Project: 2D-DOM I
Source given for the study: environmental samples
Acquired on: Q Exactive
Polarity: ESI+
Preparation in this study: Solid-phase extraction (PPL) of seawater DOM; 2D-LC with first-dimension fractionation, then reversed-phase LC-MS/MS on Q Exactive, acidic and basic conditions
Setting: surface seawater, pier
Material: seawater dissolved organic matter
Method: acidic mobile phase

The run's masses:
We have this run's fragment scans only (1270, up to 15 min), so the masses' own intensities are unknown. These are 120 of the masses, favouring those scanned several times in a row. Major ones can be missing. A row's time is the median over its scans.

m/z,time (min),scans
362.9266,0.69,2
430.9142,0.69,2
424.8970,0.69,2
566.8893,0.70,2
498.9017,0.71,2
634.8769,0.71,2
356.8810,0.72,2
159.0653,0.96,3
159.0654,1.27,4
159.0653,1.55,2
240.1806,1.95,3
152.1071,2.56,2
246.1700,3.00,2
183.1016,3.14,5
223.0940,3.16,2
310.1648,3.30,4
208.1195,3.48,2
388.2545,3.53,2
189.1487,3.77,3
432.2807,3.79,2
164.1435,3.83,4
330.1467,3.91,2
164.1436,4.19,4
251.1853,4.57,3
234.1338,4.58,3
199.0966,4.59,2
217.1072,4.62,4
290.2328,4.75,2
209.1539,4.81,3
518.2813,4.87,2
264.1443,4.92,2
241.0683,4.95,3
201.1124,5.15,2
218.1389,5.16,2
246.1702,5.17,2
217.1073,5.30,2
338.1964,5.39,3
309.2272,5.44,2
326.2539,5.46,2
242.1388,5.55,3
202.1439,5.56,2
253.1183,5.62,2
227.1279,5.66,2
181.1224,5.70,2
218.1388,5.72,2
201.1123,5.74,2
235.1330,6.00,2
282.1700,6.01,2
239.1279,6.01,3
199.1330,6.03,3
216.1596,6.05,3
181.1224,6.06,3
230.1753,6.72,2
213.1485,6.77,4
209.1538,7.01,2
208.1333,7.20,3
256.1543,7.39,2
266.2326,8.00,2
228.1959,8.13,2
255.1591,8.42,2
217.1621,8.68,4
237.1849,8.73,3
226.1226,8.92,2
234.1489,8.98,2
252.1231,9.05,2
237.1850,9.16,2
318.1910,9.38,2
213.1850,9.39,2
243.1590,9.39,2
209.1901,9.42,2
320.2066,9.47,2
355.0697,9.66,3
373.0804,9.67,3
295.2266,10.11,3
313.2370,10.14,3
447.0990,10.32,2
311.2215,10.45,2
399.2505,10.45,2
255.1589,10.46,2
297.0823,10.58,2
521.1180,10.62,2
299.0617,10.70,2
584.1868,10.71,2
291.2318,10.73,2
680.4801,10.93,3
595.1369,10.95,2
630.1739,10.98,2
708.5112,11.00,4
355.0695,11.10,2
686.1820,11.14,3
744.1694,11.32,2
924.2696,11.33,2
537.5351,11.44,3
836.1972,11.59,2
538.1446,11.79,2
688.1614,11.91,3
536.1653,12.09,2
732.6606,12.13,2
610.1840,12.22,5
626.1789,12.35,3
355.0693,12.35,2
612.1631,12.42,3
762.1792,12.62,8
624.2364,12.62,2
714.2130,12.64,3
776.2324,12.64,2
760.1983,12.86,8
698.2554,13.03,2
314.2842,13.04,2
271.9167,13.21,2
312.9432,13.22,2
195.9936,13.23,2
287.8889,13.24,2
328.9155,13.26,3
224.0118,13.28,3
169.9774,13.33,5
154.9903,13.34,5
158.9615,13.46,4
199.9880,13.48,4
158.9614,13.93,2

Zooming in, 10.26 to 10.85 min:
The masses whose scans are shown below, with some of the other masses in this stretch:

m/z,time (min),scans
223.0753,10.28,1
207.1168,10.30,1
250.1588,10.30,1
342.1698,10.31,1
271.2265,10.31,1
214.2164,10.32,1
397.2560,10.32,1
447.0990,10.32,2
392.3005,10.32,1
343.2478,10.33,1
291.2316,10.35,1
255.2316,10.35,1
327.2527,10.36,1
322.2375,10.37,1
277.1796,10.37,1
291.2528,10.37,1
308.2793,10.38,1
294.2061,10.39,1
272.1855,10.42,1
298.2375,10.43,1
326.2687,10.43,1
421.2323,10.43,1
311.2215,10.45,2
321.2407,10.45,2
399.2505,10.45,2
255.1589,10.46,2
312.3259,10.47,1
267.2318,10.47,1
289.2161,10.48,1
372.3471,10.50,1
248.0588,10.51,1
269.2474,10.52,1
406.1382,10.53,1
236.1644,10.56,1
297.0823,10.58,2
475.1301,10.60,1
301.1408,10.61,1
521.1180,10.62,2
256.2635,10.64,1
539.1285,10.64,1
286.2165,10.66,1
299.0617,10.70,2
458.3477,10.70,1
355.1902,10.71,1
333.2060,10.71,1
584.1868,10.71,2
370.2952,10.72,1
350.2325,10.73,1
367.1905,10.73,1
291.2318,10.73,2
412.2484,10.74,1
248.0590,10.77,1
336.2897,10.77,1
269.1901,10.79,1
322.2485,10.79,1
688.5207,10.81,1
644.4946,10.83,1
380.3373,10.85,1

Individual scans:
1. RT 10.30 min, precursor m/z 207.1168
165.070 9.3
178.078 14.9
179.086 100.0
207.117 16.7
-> Ion formula C16H15+; adduct and structure open.
Peak formulas, by exact mass: 165.070 C13H9+; 178.078 C14H10+•; 179.086 C14H11+; 207.117 C16H15+ (precursor)

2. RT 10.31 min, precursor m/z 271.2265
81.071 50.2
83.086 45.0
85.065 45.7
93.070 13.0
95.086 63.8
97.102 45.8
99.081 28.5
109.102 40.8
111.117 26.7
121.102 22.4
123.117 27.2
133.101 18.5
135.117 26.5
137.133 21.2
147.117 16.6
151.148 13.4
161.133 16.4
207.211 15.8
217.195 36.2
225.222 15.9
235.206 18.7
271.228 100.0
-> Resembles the [M+H]+ spectrum of 12-Hydroxy lauric acid (O=C(O)CCCCCCCCCCCO, m/z 217.1798); the precursor differs by +C4H6. (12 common, 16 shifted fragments) Likely C16H30O3, observed as [M+H]+. Treat the relationship as a lead only.
Peak formulas, by exact mass: 81.071 C6H9+; 83.086 C6H11+; 85.065 C5H9O+; 93.070 C7H9+; 95.086 C7H11+; 97.102 C7H13+; 99.081 C6H11O+; 109.102 C8H13+; 111.117 C8H15+; 121.102 C9H13+; 123.117 C9H15+; 133.101 C10H13+; 135.117 C10H15+; 137.133 C10H17+; 147.117 C11H15+; 151.148 C11H19+; 217.195 C16H25+; 235.206 C16H27O+; 271.228 C16H31O3+ (precursor)

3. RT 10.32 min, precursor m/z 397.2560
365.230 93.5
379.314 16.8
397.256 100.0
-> C20H38NaO6+; most likely C20H38O6 as [M+Na]+. No structure assigned.
Peak formulas, by exact mass: 365.230 C19H34NaO5+; 397.256 C20H38NaO6+ (precursor)

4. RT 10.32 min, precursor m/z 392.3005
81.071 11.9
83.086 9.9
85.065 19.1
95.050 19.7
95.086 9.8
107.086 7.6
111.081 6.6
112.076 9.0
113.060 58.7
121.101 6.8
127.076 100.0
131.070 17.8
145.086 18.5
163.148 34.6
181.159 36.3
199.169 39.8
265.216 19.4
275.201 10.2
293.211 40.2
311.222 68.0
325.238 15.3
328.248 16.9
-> Elutes with scan 3, and together they fit one molecule, C20H38O6, as [M+Na]+ there and [M+NH4]+ here. So this ion is probably C20H42NO6+.
Peak formulas, by exact mass: 81.071 C6H9+; 83.086 C6H11+; 85.065 C5H9O+; 95.050 C6H7O+; 95.086 C7H11+; 107.086 C8H11+; 111.081 C7H11O+; 113.060 C6H9O2+; 121.101 C9H13+; 127.076 C7H11O2+; 131.070 C6H11O3+; 145.086 C7H13O3+; 163.148 C12H19+; 181.159 C12H21O+; 199.169 C12H23O2+; 265.216 C17H29O2+; 275.201 C18H27O2+; 293.211 C18H29O3+; 311.222 C18H31O4+; 325.238 C19H33O4+; 328.248 C18H34NO4+

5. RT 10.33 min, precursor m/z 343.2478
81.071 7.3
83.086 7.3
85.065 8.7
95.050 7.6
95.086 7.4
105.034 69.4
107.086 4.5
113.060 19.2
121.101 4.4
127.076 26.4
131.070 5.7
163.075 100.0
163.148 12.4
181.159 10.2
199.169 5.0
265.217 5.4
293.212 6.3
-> Best ion formula, uncertain: C19H35O5+.
Peak formulas, by exact mass: 81.071 C6H9+; 83.086 C6H11+; 85.065 C5H9O+; 95.050 C6H7O+; 95.086 C7H11+; 105.034 C7H5O+; 107.086 C8H11+; 113.060 C6H9O2+; 121.101 C9H13+; 127.076 C7H11O2+; 131.070 C6H11O3+; 163.075 C10H11O2+; 163.148 C12H19+; 181.159 C12H21O+; 199.169 C12H23O2+; 265.217 C17H29O2+; 293.212 C18H29O3+

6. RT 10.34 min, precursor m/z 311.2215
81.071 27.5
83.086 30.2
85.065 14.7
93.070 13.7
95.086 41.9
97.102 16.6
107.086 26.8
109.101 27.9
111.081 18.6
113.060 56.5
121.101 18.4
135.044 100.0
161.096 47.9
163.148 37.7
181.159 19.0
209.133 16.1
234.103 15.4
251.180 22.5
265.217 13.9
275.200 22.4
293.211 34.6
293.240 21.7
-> Ion formula C18H31O4+; adduct and structure open.
Peak formulas, by exact mass: 81.071 C6H9+; 83.086 C6H11+; 85.065 C5H9O+; 93.070 C7H9+; 95.086 C7H11+; 97.102 C7H13+; 107.086 C8H11+; 109.101 C8H13+; 111.081 C7H11O+; 113.060 C6H9O2+; 121.101 C9H13+; 135.044 C8H7O2+; 161.096 C11H13O+; 163.148 C12H19+; 181.159 C12H21O+; 209.133 C16H17+; 265.217 C17H29O2+; 275.200 C18H27O2+; 293.211 C18H29O3+

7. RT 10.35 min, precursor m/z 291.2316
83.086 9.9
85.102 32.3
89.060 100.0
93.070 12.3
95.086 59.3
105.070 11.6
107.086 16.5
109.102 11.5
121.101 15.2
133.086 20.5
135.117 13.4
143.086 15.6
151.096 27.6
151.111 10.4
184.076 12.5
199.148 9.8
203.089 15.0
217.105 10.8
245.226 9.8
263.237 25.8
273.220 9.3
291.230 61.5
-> Precursor loses CO to 263.237. Small ions: 135.117 C10H15+, 121.101 C9H13+, 109.102 C8H13+, 107.086 C8H11+, 105.070 C8H9+, 95.086 C7H11+, 93.070 C7H9+, 89.060 C4H9O2+, 85.102 C6H13+, 83.086 C6H11+. Often a marker: 89.060 (polyethylene glycol unit); isomers are possible. No formula scored well. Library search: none.

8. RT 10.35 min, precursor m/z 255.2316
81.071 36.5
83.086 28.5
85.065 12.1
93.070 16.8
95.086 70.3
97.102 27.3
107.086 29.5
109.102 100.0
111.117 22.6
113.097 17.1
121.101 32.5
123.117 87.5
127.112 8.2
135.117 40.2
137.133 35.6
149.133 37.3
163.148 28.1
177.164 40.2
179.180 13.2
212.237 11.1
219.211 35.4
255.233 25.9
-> Ion formula C16H31O2+; adduct and structure open.
Peak formulas, by exact mass: 81.071 C6H9+; 83.086 C6H11+; 85.065 C5H9O+; 93.070 C7H9+; 95.086 C7H11+; 97.102 C7H13+; 107.086 C8H11+; 109.102 C8H13+; 111.117 C8H15+; 113.097 C7H13O+; 121.101 C9H13+; 123.117 C9H15+; 127.112 C8H15O+; 135.117 C10H15+; 137.133 C10H17+; 177.164 C13H21+; 179.180 C13H23+; 219.211 C16H27+; 255.233 C16H31O2+ (precursor)

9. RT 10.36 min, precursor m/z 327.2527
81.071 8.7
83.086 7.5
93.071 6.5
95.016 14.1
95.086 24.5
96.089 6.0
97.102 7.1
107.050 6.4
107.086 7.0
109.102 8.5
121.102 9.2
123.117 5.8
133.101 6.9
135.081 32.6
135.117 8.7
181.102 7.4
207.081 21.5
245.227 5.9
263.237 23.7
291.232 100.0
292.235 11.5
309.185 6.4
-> Ion formula C19H35O4+; adduct and structure open.
Peak formulas, by exact mass: 81.071 C6H9+; 83.086 C6H11+; 93.071 C7H9+; 95.086 C7H11+; 97.102 C7H13+; 107.050 C7H7O+; 107.086 C8H11+; 109.102 C8H13+; 121.102 C9H13+; 123.117 C9H15+; 133.101 C10H13+; 135.081 C9H11O+; 135.117 C10H15+; 245.227 C18H29+; 263.237 C18H31O+; 291.232 C19H31O2+

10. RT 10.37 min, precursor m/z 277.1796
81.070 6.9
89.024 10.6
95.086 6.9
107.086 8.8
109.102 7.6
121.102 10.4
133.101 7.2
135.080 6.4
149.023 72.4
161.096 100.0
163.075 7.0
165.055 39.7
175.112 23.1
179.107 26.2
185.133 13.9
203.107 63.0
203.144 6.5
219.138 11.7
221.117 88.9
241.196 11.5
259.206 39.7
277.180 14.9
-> Ion formula C17H25O3+; adduct and structure open.
Peak formulas, by exact mass: 81.070 C6H9+; 89.024 C3H5O3+; 95.086 C7H11+; 107.086 C8H11+; 109.102 C8H13+; 121.102 C9H13+; 133.101 C10H13+; 135.080 C9H11O+; 149.023 C8H5O3+; 161.096 C11H13O+; 163.075 C10H11O2+; 165.055 C9H9O3+; 175.112 C12H15O+; 179.107 C11H15O2+; 185.133 C14H17+; 203.107 C13H15O2+; 203.144 C14H19O+; 219.138 C14H19O2+; 221.117 C13H17O3+; 277.180 C17H25O3+ (precursor)

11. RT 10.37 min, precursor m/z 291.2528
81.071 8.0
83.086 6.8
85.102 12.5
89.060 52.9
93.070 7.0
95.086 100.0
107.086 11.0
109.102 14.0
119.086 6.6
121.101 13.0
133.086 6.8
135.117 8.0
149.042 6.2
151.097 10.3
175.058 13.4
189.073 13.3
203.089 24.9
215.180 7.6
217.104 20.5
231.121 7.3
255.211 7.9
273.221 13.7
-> C16H35O4+; most likely C16H34O4 as [M+H]+. No structure assigned.
Possible structures for C16H34O4 [M+H]+ (probability): 2-[2-(2-decoxyethoxy)ethoxy]ethanol, CCCCCCCCCCOCCOCCOCCO 0.10; something else 0.90
Peak formulas, by exact mass: 81.071 C6H9+; 83.086 C6H11+; 85.102 C6H13+; 93.070 C7H9+; 95.086 C7H11+; 107.086 C8H11+; 109.102 C8H13+; 119.086 C9H11+; 121.101 C9H13+; 135.117 C10H15+; 151.097 C6H15O4+

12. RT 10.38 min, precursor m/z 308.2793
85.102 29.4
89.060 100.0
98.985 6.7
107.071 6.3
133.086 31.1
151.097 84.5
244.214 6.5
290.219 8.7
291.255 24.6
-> Elutes with scan 11, and together they fit one molecule, C16H34O4, as [M+H]+ there and [M+NH4]+ here. Tentatively 2-[2-(2-decoxyethoxy)ethoxy]ethanol, CCCCCCCCCCOCCOCCOCCO or a related isomer (C16H34O4, [M+NH4]+). Likely class: Organooxygen compounds.
Peak formulas, by exact mass: 85.102 C6H13+; 107.071 C4H11O3+; 151.097 C6H15O4+

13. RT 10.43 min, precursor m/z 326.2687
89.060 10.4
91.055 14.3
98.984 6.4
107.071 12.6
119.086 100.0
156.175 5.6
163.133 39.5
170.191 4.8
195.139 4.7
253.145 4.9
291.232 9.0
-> Best ion formula, uncertain: C19H36NO3+.
Peak formulas, by exact mass: 91.055 C7H7+; 107.071 C4H11O3+; 119.086 C9H11+; 156.175 C10H22N+; 163.133 C8H19O3+; 170.191 C11H24N+; 195.139 C12H19O2+; 291.232 C19H31O2+

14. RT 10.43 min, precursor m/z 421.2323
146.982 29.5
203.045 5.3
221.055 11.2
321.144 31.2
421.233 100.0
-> C18H39NaO7P+; most likely C18H39O7P as [M+Na]+. No structure assigned. Likely class: Organic phosphoric acids and derivatives.
Possible structures for C18H39O7P [M+Na]+ (probability): Tri(butoxyethyl)phosphate, CCCCOCCOP(=O)(OCCOCCCC)OCCOCCCC 0.17; something else 0.83
Peak formulas, by exact mass: 146.982 C2H5NaO4P+; 203.045 C6H13NaO4P+; 221.055 C6H15NaO5P+; 321.144 C12H27NaO6P+; 421.233 C18H39NaO7P+ (precursor)

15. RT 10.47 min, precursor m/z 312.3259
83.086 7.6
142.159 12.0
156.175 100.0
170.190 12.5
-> Ion formula C20H42NO+; adduct and structure open.
Peak formulas, by exact mass: 83.086 C6H11+; 142.159 C9H20N+; 156.175 C10H22N+; 170.190 C11H24N+

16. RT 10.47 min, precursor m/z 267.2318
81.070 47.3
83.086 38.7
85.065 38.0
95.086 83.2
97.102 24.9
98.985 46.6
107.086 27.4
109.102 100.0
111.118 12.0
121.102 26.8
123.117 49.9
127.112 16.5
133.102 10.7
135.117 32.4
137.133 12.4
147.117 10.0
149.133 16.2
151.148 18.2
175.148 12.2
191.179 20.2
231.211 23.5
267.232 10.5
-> C17H31O2+; most likely C17H30O2 as [M+H]+. No structure assigned.
Peak formulas, by exact mass: 81.070 C6H9+; 83.086 C6H11+; 85.065 C5H9O+; 95.086 C7H11+; 97.102 C7H13+; 107.086 C8H11+; 109.102 C8H13+; 111.118 C8H15+; 121.102 C9H13+; 123.117 C9H15+; 127.112 C8H15O+; 133.102 C10H13+; 135.117 C10H15+; 137.133 C10H17+; 149.133 C11H17+; 151.148 C11H19+; 191.179 C14H23+; 231.211 C17H27+; 267.232 C17H31O2+ (precursor)

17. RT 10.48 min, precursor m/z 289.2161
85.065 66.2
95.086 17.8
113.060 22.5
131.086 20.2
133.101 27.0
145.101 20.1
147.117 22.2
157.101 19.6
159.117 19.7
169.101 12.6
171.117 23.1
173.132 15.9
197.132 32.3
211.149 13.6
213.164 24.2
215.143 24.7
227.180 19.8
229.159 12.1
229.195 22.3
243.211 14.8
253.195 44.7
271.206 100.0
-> [M+H]+ of C19H28O2. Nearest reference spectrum Dehydroepiandrosterone, CC12CCC3C(CC=C4CC(O)CCC43C)C1CCC2=O; the fit is partial, so an isomer is as likely. Alternative with the same formula: androstanedione (CC12CCC3C(CCC4CC(=O)CCC43C)C1CCC2=O). Belongs to Steroids and steroid derivatives.
Peak formulas, by exact mass: 95.086 C7H11+; 131.086 C10H11+; 133.101 C10H13+; 145.101 C11H13+; 147.117 C11H15+; 157.101 C12H13+; 159.117 C12H15+; 171.117 C13H15+; 173.132 C13H17+; 211.149 C16H19+; 213.164 C16H21+; 215.143 C15H19O+; 227.180 C17H23+; 229.159 C16H21O+; 253.195 C19H25+; 271.206 C19H27O+

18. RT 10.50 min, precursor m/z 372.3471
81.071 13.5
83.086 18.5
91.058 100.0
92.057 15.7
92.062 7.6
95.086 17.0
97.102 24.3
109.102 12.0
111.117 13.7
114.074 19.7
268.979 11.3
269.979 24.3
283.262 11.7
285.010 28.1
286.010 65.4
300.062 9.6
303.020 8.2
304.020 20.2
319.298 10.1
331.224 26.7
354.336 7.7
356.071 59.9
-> C22H46NO3+; most likely C22H42O3 as [M+NH4]+. No structure assigned. Some main peaks are unassigned, so the spectrum may be mixed.

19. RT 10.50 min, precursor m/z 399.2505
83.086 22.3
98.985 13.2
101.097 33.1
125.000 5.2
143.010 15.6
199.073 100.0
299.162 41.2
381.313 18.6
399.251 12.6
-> Appears at about the same time as scan 14, and the two masses fit one molecule, C18H39O7P, as [M+Na]+ there and [M+H]+ here. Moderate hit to Tri(butoxyethyl)phosphate, CCCCOCCOP(=O)(OCCOCCCC)OCCOCCCC; C18H39O7P as [M+H]+. The formula is firmer than the structure. (Organic acids and derivatives > Organic phosphoric acids and derivatives).
Peak formulas, by exact mass: 83.086 C6H11+; 98.985 H4O4P+; 101.097 C6H13O+; 125.000 C2H6O4P+; 143.010 C2H8O5P+; 199.073 C6H16O5P+; 299.162 C12H28O6P+; 399.251 C18H40O7P+ (precursor)

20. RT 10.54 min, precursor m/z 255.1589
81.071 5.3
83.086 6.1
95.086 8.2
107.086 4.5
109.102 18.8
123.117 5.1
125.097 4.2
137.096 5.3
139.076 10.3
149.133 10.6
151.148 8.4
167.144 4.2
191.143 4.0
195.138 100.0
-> Ion formula C14H23O4+; adduct and structure open.
Peak formulas, by exact mass: 81.071 C6H9+; 83.086 C6H11+; 95.086 C7H11+; 107.086 C8H11+; 109.102 C8H13+; 123.117 C9H15+; 125.097 C8H13O+; 137.096 C9H13O+; 139.076 C8H11O2+; 149.133 C11H17+; 151.148 C11H19+; 167.144 C11H19O+; 191.143 C13H19O+; 195.138 C12H19O2+

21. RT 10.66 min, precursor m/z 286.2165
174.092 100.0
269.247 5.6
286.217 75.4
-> Ion formula C19H28NO+; adduct and structure open.
Peak formulas, by exact mass: 174.092 C11H12NO+; 286.217 C19H28NO+ (precursor)

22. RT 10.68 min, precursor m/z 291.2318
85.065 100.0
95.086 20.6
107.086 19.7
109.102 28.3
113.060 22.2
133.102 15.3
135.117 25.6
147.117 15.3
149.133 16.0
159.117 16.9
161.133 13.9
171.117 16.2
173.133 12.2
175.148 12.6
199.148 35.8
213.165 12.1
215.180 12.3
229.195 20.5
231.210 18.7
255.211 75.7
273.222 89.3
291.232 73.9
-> Ion formula C19H31O2+; adduct and structure open.
Peak formulas, by exact mass: 85.065 C5H9O+; 95.086 C7H11+; 107.086 C8H11+; 109.102 C8H13+; 113.060 C6H9O2+; 133.102 C10H13+; 135.117 C10H15+; 147.117 C11H15+; 149.133 C11H17+; 159.117 C12H15+; 161.133 C12H17+; 173.133 C13H17+; 175.148 C13H19+; 213.165 C16H21+; 215.180 C16H23+; 229.195 C17H25+; 255.211 C19H27+; 273.222 C19H29O+; 291.232 C19H31O2+ (precursor)

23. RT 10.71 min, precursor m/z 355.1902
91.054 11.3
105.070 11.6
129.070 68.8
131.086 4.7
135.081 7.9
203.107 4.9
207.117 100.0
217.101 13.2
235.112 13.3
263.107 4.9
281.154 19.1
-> C22H27O4+; most likely C22H26O4 as [M+H]+. No structure assigned.
Possible structures for C22H26O4 [M+H]+ (probability): CCOC(=O)C(CCC(C(=O)OCC)c1ccccc1)c1ccccc1 (in silico) 0.10; something else 0.90
Peak formulas, by exact mass: 91.054 C7H7+; 105.070 C8H9+; 129.070 C10H9+; 131.086 C10H11+; 135.081 C9H11O+; 203.107 C13H15O2+; 207.117 C16H15+; 235.112 C17H15O+; 281.154 C19H21O2+

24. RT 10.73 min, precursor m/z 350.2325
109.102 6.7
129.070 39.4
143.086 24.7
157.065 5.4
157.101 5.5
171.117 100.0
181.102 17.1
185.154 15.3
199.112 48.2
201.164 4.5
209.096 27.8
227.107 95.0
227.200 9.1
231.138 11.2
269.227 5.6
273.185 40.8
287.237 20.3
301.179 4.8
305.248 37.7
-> C20H32NO4+; most likely C20H28O4 as [M+NH4]+. No structure assigned.
Peak formulas, by exact mass: 109.102 C8H13+; 129.070 C10H9+; 143.086 C11H11+; 157.065 C11H9O+; 157.101 C12H13+; 171.117 C13H15+; 181.102 C14H13+; 185.154 C11H21O2+; 201.164 C15H21+; 231.138 C15H19O2+; 273.185 C18H25O2+

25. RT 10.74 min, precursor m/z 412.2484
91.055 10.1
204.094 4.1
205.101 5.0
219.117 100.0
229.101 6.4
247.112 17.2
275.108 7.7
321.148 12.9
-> C25H34NO4+; most likely C25H30O4 as [M+NH4]+. No structure assigned.
Peak formulas, by exact mass: 91.055 C7H7+; 205.101 C16H13+; 219.117 C17H15+

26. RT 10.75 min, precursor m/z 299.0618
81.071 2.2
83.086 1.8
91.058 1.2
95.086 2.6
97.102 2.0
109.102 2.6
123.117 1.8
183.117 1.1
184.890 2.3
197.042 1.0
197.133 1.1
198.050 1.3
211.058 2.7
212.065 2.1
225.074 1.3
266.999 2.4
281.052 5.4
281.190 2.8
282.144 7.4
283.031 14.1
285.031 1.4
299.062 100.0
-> Precursor loses H2O to 281.052. Small ions: 97.102 C7H13+, 95.086 C7H11+, 83.086 C6H11+, 81.071 C6H9+. No formula scored well. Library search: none.

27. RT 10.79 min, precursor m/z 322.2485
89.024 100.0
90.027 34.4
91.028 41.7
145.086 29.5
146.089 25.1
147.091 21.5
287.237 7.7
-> Small ions: 89.024 C3H5O3+. No formula scored well. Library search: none.

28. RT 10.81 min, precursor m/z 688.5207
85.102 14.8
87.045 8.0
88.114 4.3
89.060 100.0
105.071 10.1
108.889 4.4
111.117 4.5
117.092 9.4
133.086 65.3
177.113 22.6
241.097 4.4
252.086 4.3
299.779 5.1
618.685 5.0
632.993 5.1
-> C34H74NO12+; most likely C34H70O12 as [M+NH4]+. No structure assigned. Likely class: Organooxygen compounds.
Possible structures for C34H70O12 [M+NH4]+ (probability): CCCCCCCCCCCCOCCOCCOCCOCCOCCOCCOCCOCCOCCOCCOCCO 0.36; CCCCCCCCCCC(C)OCCOCCOCCOCCOCCOCCOCCOCCOCCOCCOCCO (in silico) 0.04; something else 0.60
Peak formulas, by exact mass: 85.102 C6H13+; 87.045 C4H7O2+; 89.060 C4H9O2+; 105.071 C8H9+; 111.117 C8H15+; 117.092 C6H13O2+; 133.086 C6H13O3+; 177.113 C8H17O4+

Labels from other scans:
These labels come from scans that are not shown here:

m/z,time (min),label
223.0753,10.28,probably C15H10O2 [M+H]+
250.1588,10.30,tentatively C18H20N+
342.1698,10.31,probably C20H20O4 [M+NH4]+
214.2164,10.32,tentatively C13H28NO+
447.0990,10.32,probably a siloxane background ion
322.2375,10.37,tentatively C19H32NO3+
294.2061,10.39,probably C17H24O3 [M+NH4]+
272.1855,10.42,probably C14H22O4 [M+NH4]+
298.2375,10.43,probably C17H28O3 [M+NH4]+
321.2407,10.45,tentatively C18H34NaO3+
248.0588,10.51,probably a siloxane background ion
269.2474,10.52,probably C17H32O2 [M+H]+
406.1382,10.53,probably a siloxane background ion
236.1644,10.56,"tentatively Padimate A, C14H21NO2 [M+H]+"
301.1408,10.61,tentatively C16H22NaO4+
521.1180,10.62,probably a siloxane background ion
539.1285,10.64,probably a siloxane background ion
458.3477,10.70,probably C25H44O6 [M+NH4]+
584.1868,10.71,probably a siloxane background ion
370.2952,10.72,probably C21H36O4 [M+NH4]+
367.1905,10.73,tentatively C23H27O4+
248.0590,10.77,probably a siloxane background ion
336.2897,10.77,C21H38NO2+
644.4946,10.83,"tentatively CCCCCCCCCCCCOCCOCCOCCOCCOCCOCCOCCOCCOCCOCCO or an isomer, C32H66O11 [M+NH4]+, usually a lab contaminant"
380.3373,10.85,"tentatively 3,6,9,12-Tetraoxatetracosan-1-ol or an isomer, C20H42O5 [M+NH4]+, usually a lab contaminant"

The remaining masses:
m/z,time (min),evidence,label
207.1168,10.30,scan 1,C16H15+
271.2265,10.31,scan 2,probably C16H30O3 [M+H]+
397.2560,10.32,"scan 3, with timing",probably [M+Na]+ of the molecule that gives 392.3005 (C20H38O6)
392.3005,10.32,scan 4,probably C20H38O6 [M+NH4]+
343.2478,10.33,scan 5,tentatively C19H35O5+
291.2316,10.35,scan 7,not assigned
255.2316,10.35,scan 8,C16H31O2+
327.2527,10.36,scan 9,C19H35O4+
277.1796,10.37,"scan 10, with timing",probably [M+H]+ of the molecule that gives 294.2061 (C17H24O3)
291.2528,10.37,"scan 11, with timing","probably [M+H]+ of the molecule that gives 308.2793 (tentatively 2-[2-(2-decoxyethoxy)ethoxy]ethanol or an isomer), usually a lab contaminant"
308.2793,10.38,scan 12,"tentatively 2-[2-(2-decoxyethoxy)ethoxy]ethanol or an isomer, C16H34O4 [M+NH4]+, usually a lab contaminant"
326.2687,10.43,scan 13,tentatively C19H36NO3+
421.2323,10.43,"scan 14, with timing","probably [M+Na]+ of the molecule that gives 399.2505 (tentatively Tri(butoxyethyl)phosphate or an isomer), usually a lab contaminant"
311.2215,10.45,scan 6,C18H31O4+
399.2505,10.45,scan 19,"tentatively Tri(butoxyethyl)phosphate or an isomer, C18H39O7P [M+H]+, usually a lab contaminant"
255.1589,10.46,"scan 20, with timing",probably [M+H]+ of the molecule that gives 272.1855 (C14H22O4)
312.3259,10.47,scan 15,C20H42NO+
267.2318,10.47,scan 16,probably C17H30O2 [M+H]+
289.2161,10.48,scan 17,"tentatively Dehydroepiandrosterone or an isomer, C19H28O2 [M+H]+"
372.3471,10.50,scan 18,probably C22H42O3 [M+NH4]+ (the spectrum may be mixed)
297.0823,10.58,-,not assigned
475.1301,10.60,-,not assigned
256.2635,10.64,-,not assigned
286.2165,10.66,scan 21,C19H28NO+
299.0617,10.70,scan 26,not assigned
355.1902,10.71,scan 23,probably C22H26O4 [M+H]+
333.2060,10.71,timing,probably [M+H]+ of the molecule that gives 350.2325 (C20H28O4)
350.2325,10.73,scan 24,probably C20H28O4 [M+NH4]+
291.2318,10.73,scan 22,C19H31O2+
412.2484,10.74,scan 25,probably C25H30O4 [M+NH4]+
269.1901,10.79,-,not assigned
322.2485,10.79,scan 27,not assigned
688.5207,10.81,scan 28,"probably C34H70O12 [M+NH4]+, in a PEG-type series, so probably a contaminant"

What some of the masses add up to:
- At 10.32 min, 2 masses probably come from one molecule, C20H38O6: 392.3005 [M+NH4]+ and 397.2560 [M+Na]+.
- At 10.38 min, 2 masses probably come from one molecule, tentatively 2-[2-(2-decoxyethoxy)ethoxy]ethanol or an isomer (C16H34O4), usually a lab contaminant: 308.2793 [M+NH4]+ and 291.2528 [M+H]+.
- At 10.39 min, 2 masses probably come from one molecule, C17H24O3: 294.2061 [M+NH4]+ and 277.1796 [M+H]+.
- At 10.42 min, 2 masses probably come from one molecule, C14H22O4: 272.1855 [M+NH4]+ and 255.1589 [M+H]+.
- At 10.45 min, 2 masses probably come from one molecule, tentatively Tri(butoxyethyl)phosphate or an isomer (C18H39O7P), usually a lab contaminant: 399.2505 [M+H]+ and 421.2323 [M+Na]+.
- At 10.73 min, 2 masses probably come from one molecule, C20H28O4: 350.2325 [M+NH4]+ and 333.2060 [M+H]+.